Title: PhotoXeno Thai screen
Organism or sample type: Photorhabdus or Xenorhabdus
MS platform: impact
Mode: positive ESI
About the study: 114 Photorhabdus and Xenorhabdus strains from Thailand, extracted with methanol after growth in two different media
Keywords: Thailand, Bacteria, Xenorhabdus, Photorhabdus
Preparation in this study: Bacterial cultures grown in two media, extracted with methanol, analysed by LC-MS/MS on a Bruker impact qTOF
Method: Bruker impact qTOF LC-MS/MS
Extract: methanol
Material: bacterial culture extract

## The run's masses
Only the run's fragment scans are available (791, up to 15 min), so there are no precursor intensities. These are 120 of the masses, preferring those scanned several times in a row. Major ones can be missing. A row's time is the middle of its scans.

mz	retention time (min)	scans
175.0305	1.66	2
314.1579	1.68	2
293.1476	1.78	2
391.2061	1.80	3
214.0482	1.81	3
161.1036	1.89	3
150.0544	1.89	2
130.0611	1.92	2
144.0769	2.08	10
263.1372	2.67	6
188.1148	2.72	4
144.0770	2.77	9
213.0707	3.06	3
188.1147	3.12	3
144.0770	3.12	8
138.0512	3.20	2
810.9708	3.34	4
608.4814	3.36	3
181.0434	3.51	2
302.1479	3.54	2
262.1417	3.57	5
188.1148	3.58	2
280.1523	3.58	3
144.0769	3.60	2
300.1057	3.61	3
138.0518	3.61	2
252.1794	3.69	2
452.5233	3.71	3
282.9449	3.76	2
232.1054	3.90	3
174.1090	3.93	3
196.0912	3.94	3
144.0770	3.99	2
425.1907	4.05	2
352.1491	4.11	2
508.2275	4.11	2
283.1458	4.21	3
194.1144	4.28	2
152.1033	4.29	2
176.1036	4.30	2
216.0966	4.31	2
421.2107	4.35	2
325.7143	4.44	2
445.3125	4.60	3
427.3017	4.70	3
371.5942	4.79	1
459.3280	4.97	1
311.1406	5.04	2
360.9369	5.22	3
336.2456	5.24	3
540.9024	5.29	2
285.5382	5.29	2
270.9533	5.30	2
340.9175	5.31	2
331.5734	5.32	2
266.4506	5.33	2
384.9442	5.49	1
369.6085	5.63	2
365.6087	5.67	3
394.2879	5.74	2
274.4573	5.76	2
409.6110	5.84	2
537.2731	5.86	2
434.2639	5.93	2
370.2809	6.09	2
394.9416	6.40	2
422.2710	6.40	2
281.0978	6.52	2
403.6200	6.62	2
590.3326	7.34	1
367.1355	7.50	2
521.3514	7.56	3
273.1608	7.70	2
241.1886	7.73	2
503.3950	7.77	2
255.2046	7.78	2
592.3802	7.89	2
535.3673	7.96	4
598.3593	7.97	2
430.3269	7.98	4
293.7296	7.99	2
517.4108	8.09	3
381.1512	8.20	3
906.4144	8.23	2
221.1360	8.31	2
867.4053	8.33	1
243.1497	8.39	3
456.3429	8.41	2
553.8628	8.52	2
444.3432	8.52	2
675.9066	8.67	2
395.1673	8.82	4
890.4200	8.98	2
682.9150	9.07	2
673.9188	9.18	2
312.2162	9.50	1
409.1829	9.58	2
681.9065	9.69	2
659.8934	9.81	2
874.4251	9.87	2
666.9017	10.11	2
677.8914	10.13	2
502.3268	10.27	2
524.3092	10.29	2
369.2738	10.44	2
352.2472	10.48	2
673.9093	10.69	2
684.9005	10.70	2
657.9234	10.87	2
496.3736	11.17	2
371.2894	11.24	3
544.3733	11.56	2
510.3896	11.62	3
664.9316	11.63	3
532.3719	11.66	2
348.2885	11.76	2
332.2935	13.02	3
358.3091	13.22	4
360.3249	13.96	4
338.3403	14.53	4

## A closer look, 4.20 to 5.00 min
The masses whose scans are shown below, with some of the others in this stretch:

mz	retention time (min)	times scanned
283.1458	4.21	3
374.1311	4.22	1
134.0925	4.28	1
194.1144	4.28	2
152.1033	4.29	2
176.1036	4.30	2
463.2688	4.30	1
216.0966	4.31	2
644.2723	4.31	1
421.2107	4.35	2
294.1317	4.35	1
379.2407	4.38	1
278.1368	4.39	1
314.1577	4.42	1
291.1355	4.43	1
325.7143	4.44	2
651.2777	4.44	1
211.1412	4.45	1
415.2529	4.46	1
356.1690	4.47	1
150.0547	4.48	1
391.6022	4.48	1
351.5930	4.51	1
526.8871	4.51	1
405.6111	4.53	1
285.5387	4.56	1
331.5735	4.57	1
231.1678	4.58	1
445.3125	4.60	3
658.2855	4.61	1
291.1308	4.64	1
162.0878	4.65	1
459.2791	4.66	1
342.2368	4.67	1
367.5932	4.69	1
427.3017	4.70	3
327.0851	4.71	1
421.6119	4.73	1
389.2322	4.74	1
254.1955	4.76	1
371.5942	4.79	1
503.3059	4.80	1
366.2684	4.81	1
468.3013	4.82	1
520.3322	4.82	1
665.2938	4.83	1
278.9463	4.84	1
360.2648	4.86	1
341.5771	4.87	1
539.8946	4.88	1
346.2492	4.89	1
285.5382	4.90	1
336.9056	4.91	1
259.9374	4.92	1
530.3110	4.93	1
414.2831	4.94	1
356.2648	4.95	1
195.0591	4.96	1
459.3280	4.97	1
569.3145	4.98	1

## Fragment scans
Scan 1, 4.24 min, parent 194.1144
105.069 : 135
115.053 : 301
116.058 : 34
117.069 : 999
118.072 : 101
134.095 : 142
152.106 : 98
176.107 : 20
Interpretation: Tentative formulas, best first: C11H16NO2+ 0.68. The first would be C11H15NO2 as [M+H]+. Under C11H16NO2+: assigned ions: 152.106 C9H14NO+, 134.095 C9H12N+, 117.069 C9H9+, 115.053 C9H7+, 105.069 C8H9+.

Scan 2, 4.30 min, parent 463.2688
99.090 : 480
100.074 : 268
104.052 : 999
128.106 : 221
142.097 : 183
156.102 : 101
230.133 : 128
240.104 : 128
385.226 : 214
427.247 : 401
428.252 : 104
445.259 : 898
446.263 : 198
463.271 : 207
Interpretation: Precursor loses H2O to 445.259, 2 H2O to 427.247. Small ions: 156.102 C8H14NO2+, 99.090 C5H11N2+.

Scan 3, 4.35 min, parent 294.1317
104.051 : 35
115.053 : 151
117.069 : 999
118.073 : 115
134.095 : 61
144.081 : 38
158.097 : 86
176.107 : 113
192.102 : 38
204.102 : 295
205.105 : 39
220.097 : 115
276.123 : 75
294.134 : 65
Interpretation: The ion is C15H20NO5+. Estimated probability 0.93.
Peak formulas, by exact mass:
  115.053: C9H7+
  117.069: C9H9+
  134.095: C9H12N+
  158.097: C11H12N+
  176.107: C11H14NO+
  204.102: C12H14NO2+ (C3H6O3 lost)
  220.097: C12H14NO3+ (C3H6O2 lost)
  276.123: C15H18NO4+ (H2O lost)
  294.134: C15H20NO5+ (precursor)

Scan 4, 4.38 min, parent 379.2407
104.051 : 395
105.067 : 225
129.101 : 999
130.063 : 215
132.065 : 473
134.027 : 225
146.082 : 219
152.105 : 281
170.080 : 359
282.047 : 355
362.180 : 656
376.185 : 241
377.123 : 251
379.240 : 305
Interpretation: Unassigned.

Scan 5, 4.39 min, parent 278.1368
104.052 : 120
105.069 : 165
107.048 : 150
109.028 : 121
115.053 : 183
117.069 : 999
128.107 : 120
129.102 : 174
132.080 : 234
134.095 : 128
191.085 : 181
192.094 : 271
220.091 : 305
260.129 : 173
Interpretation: The ion is C15H20NO4+. Estimated probability 0.97.
Peak formulas, by exact mass:
  105.069: C8H9+
  107.048: C7H7O+
  109.028: C6H5O2+
  115.053: C9H7+
  117.069: C9H9+
  128.107: C7H14NO+
  132.080: C9H10N+
  134.095: C9H12N+
  260.129: C15H18NO3+ (H2O lost)

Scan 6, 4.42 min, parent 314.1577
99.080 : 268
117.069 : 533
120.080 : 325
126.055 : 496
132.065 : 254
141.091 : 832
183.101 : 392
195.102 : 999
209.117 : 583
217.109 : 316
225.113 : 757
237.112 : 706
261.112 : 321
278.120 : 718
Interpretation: Tentative formulas, best first: C15H24NO6+ 0.54. Under C15H24NO6+: peaks explained: 261.112 C15H17O4+, 237.112 C13H17O4+, 209.117 C12H17O3+, 195.102 C11H15O3+, 183.101 C10H15O3+, 141.091 C8H13O2+, 132.065 C5H10NO3+, 126.055 C6H8NO2+, 120.080 C8H10N+, 117.069 C9H9+, 99.080 C6H11O+.

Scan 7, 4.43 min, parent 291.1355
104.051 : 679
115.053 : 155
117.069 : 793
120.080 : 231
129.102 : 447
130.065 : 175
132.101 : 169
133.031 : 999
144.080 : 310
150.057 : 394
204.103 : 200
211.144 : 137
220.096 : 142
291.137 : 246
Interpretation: Tentative composition C12H23N2O4S+. Estimated probability 0.52.
Peak formulas, by exact mass:
  104.051: C4H10NS+
  115.053: C9H7+
  117.069: C9H9+
  120.080: C8H10N+
  130.065: C9H8N+
  132.101: C6H14NO2+
  133.031: C5H9O2S+
  150.057: C5H12NO2S+
  211.144: C11H19N2O2+ (CH4O2S lost)
  220.096: C9H18NO3S+ (C3H5NO lost)
  291.137: C12H23N2O4S+ (precursor)

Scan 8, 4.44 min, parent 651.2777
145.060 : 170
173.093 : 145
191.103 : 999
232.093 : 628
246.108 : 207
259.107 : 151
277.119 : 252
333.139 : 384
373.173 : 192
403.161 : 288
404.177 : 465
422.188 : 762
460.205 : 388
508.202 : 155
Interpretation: Tentative formulas, best first: C37H39N4O7+ 0.14.

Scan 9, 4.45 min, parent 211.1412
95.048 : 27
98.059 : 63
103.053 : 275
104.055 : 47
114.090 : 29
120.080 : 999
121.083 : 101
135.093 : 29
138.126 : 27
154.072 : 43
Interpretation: The ion is C11H19N2O2+. Estimated probability 0.90.
Peak formulas, by exact mass:
  98.059: C5H8NO+
  103.053: C8H7+
  120.080: C8H10N+ (C3H9NO2 lost)

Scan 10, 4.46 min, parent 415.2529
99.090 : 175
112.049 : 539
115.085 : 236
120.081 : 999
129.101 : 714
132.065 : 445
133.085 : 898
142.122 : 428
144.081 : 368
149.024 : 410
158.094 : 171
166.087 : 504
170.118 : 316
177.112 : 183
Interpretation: Small ions: 115.085 C5H11N2O+, 99.090 C5H11N2+.

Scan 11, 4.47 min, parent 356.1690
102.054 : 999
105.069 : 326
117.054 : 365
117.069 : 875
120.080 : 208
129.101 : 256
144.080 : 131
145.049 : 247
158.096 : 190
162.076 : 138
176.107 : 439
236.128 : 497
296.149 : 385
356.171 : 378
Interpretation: Tentative formulas, best first: C17H26NO7+ 0.76. The first would be C17H25NO7 as [M+H]+. Under C17H26NO7+: fragments: 296.149 C15H22NO5+, 236.128 C13H18NO3+, 176.107 C11H14NO+, 162.076 C6H12NO4+, 158.096 C11H12N+, 145.049 C6H9O4+, 120.080 C8H10N+, 117.069 C9H9+, 117.054 C5H9O3+, 105.069 C8H9+, 102.054 C4H8NO2+. Precursor loses C2H4O2 to 296.149, C6H12O6 to 176.107.

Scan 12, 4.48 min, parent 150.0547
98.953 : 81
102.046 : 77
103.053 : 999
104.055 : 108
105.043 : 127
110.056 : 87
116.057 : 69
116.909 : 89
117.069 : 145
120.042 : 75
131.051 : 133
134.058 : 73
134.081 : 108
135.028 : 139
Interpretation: Tentative composition C8H8NO2+.

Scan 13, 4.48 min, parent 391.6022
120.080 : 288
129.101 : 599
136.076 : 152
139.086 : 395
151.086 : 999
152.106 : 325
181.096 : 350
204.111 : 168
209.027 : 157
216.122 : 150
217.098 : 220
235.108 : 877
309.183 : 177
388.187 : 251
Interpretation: No annotation.

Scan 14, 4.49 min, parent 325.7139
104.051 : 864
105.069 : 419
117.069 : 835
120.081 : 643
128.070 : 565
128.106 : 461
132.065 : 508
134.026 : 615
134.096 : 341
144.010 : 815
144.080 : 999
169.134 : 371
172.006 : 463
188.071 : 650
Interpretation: No annotation.

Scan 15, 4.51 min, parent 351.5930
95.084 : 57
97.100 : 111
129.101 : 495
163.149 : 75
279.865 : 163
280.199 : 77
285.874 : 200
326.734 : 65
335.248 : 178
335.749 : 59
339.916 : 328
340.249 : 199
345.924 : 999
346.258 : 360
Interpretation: Small ions: 97.100 C7H13+.

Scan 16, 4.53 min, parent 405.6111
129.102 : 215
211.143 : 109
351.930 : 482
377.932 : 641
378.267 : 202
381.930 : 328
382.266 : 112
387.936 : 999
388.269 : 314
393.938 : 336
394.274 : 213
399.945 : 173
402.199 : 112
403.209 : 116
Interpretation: Likely inorganic or metal-containing ion. Estimated probability 0.80.

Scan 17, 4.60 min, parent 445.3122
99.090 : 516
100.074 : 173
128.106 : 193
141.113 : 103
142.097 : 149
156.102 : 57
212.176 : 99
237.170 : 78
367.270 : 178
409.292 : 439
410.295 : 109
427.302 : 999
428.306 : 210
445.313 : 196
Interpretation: Tentative composition C20H41N6O5+. This ion alone may not settle the call. Estimated probability 0.89.
Peak formulas, by exact mass:
  99.090: C5H11N2+
  100.074: C5H10NO+
  128.106: C7H14NO+
  141.113: C6H13N4+
  142.097: C6H12N3O+
  156.102: C8H14NO2+
  367.270: C19H35N4O3+ (CH6N2O2 lost)
  409.292: C20H37N6O3+ (2 H2O lost)
  427.302: C20H39N6O4+ (H2O lost)
  445.313: C20H41N6O5+ (precursor)

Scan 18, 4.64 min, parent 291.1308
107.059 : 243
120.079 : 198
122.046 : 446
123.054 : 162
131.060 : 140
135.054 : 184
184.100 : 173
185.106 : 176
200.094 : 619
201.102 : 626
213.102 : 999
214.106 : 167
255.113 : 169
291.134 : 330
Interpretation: Tentative formulas, best first: C15H19N2O4+ 0.68. The first would be C15H18N2O4 as [M+H]+. Under C15H19N2O4+: fragment formulas: 255.113 C15H15N2O2+, 213.102 C13H13N2O+, 201.102 C12H13N2O+, 185.106 C12H13N2+, 135.054 C7H7N2O+, 131.060 C8H7N2+, 123.054 C6H7N2O+, 120.079 C8H10N+, 107.059 C6H7N2+.

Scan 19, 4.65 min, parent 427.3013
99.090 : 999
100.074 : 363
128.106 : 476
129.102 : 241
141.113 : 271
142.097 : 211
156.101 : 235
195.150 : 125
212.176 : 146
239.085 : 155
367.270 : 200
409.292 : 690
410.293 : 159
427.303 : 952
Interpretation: Likely leupeptin, CC(=O)NC(CC(C)C)C(=O)NC(CC(C)C)C(=O)NC(C=O)CCCNC(=N)N or a close isomer (C20H38N6O4, [M+H]+). Estimated probability 0.78. Likely class: Carboxylic acids and derivatives.
Peak formulas, by exact mass:
  99.090: C5H11N2+
  100.074: C5H10NO+
  128.106: C7H14NO+
  141.113: C6H13N4+
  142.097: C6H12N3O+
  156.101: C8H14NO2+
  367.270: C19H35N4O3+ (CH4N2O lost)
  409.292: C20H37N6O3+ (H2O lost)
  427.303: C20H39N6O4+ (precursor)
Possible structures for C20H38N6O4 [M+H]+ (probability):
  leupeptin, CC(=O)NC(CC(C)C)C(=O)NC(CC(C)C)C(=O)NC(C=O)CCCNC(=N)N (0.23)
  Acetyl-leucyl-isoleucyl-argininal, CCC(C)C(NC(=O)C(CC(C)C)NC(C)=O)C(=O)NC(C=O)CCCNC(=N)N (0.03)
  other (0.74)

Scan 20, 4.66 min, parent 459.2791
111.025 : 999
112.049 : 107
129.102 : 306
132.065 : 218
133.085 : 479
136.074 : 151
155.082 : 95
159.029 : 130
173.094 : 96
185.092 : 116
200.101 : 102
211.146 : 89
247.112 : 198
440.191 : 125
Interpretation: Not annotated.

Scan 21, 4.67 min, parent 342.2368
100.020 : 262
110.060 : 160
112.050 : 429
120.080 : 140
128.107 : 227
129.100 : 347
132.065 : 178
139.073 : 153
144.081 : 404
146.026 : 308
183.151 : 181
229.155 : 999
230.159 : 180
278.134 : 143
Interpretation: Likely diprotin A, CCC(C)C(N)C(=O)N1CCCC1C(=O)NC(C(=O)O)C(C)CC or a close isomer (C17H31N3O4, [M+H]+). This scan alone may not settle the call. Estimated probability 0.83.
Peak formulas, by exact mass:
  110.060: C6H8NO+
  112.050: C4H6N3O+
  120.080: C8H10N+
  128.107: C7H14NO+
  132.065: C5H10NO3+
Possible structures for C17H31N3O4 [M+H]+ (probability):
  diprotin A, CCC(C)C(N)C(=O)N1CCCC1C(=O)NC(C(=O)O)C(C)CC (0.33)
  Ile-Pro-Leu, CCC(C)C(N)C(=O)N1CCCC1C(=O)NC(CC(C)C)C(=O)O (0.04)
  Leu-Pro-Ile, CCC(C)C(NC(=O)C1CCCN1C(=O)C(N)CC(C)C)C(=O)O (0.04)
  other (0.59)

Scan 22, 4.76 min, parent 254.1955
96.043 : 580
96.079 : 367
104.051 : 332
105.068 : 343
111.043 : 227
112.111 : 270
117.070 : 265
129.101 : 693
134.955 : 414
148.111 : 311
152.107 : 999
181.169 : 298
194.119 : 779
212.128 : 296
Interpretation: No confident match or formula.

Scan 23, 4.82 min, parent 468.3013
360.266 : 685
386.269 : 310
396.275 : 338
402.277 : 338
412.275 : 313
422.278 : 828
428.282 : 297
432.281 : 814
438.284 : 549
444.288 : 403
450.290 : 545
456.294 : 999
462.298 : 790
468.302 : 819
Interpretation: Precursor loses H2O to 450.290, 2 H2O to 432.281.

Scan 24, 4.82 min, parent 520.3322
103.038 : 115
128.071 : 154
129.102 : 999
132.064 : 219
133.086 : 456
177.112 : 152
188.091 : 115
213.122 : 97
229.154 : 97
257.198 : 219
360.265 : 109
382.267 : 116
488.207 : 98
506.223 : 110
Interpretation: Tentative composition C22H50NO12+. This scan alone may not settle the call. Estimated probability 0.73.
Peak formulas, by exact mass:
  103.038: C4H7O3+
  133.086: C6H13O3+
  177.112: C8H17O4+
  188.091: C8H14NO4+

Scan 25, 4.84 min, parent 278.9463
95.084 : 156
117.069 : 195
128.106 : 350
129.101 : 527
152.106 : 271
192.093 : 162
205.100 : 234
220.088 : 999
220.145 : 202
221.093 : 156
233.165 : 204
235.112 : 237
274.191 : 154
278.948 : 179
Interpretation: No annotation.

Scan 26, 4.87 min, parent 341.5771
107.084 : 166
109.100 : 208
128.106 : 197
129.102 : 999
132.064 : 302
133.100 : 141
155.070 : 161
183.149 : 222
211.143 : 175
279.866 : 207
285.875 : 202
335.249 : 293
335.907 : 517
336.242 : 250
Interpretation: Small ions: 132.064 C5H10NO3+.

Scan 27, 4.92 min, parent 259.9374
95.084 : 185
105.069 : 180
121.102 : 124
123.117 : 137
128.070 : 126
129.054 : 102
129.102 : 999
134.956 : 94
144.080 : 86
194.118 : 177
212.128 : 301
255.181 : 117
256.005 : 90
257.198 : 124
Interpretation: No annotation.

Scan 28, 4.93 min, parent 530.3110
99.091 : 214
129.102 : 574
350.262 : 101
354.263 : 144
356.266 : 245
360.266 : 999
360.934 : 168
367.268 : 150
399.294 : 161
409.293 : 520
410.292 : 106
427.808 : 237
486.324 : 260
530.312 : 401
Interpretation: Precursor loses CO2 to 486.324. Small ions: 99.091 C5H11N2+.

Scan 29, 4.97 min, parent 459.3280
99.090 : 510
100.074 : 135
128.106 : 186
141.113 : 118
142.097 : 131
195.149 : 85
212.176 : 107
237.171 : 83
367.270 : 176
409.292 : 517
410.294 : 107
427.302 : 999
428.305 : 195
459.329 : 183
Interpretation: Tentative formulas, best first: C26H43N4O3+ 0.16. Precursor loses CH4O to 427.302. Small ions: 99.090 C5H11N2+.

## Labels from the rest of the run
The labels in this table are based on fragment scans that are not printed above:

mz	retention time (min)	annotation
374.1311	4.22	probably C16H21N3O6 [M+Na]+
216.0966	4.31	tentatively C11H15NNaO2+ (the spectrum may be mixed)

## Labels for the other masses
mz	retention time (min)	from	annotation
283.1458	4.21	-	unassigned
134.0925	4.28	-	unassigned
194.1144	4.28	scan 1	unassigned
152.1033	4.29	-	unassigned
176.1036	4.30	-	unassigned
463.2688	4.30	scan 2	unassigned
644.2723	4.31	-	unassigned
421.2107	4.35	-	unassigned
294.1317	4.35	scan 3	C15H20NO5+
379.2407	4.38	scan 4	unassigned
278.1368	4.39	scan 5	C15H20NO4+
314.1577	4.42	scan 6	unassigned
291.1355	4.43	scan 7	tentatively C12H23N2O4S+
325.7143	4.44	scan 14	unassigned
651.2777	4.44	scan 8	unassigned
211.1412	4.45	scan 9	C11H19N2O2+
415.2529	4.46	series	likely a PEG-type polymer or detergent, in a series 44.026 Da apart in neutral mass
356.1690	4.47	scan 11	unassigned
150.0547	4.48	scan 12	tentatively C8H8NO2+
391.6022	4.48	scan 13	unassigned
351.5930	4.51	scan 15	unassigned
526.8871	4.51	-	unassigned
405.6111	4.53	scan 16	probably an inorganic or metal-containing ion
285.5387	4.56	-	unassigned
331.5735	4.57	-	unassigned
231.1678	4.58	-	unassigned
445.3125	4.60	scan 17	tentatively C20H41N6O5+
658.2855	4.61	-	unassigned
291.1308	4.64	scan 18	unassigned
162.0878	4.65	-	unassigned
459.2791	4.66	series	likely a PEG-type polymer or detergent, in a series 44.026 Da apart in neutral mass
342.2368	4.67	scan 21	likely diprotin A or an isomer, C17H31N3O4 [M+H]+
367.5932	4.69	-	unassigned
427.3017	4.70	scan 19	likely leupeptin or an isomer, C20H38N6O4 [M+H]+
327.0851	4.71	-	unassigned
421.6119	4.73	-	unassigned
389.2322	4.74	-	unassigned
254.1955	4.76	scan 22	unassigned
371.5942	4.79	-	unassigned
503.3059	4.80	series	likely a PEG-type polymer or detergent, in a series 44.026 Da apart in neutral mass
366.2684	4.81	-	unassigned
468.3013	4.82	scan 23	unassigned
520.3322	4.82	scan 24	tentatively C22H50NO12+
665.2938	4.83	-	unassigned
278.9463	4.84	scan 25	unassigned
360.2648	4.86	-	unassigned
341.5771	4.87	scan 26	unassigned
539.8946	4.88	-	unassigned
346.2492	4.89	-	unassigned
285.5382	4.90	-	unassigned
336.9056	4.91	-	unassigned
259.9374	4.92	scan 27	unassigned
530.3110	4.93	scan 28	unassigned
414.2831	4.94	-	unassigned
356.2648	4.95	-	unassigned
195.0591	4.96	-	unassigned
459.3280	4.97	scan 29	unassigned
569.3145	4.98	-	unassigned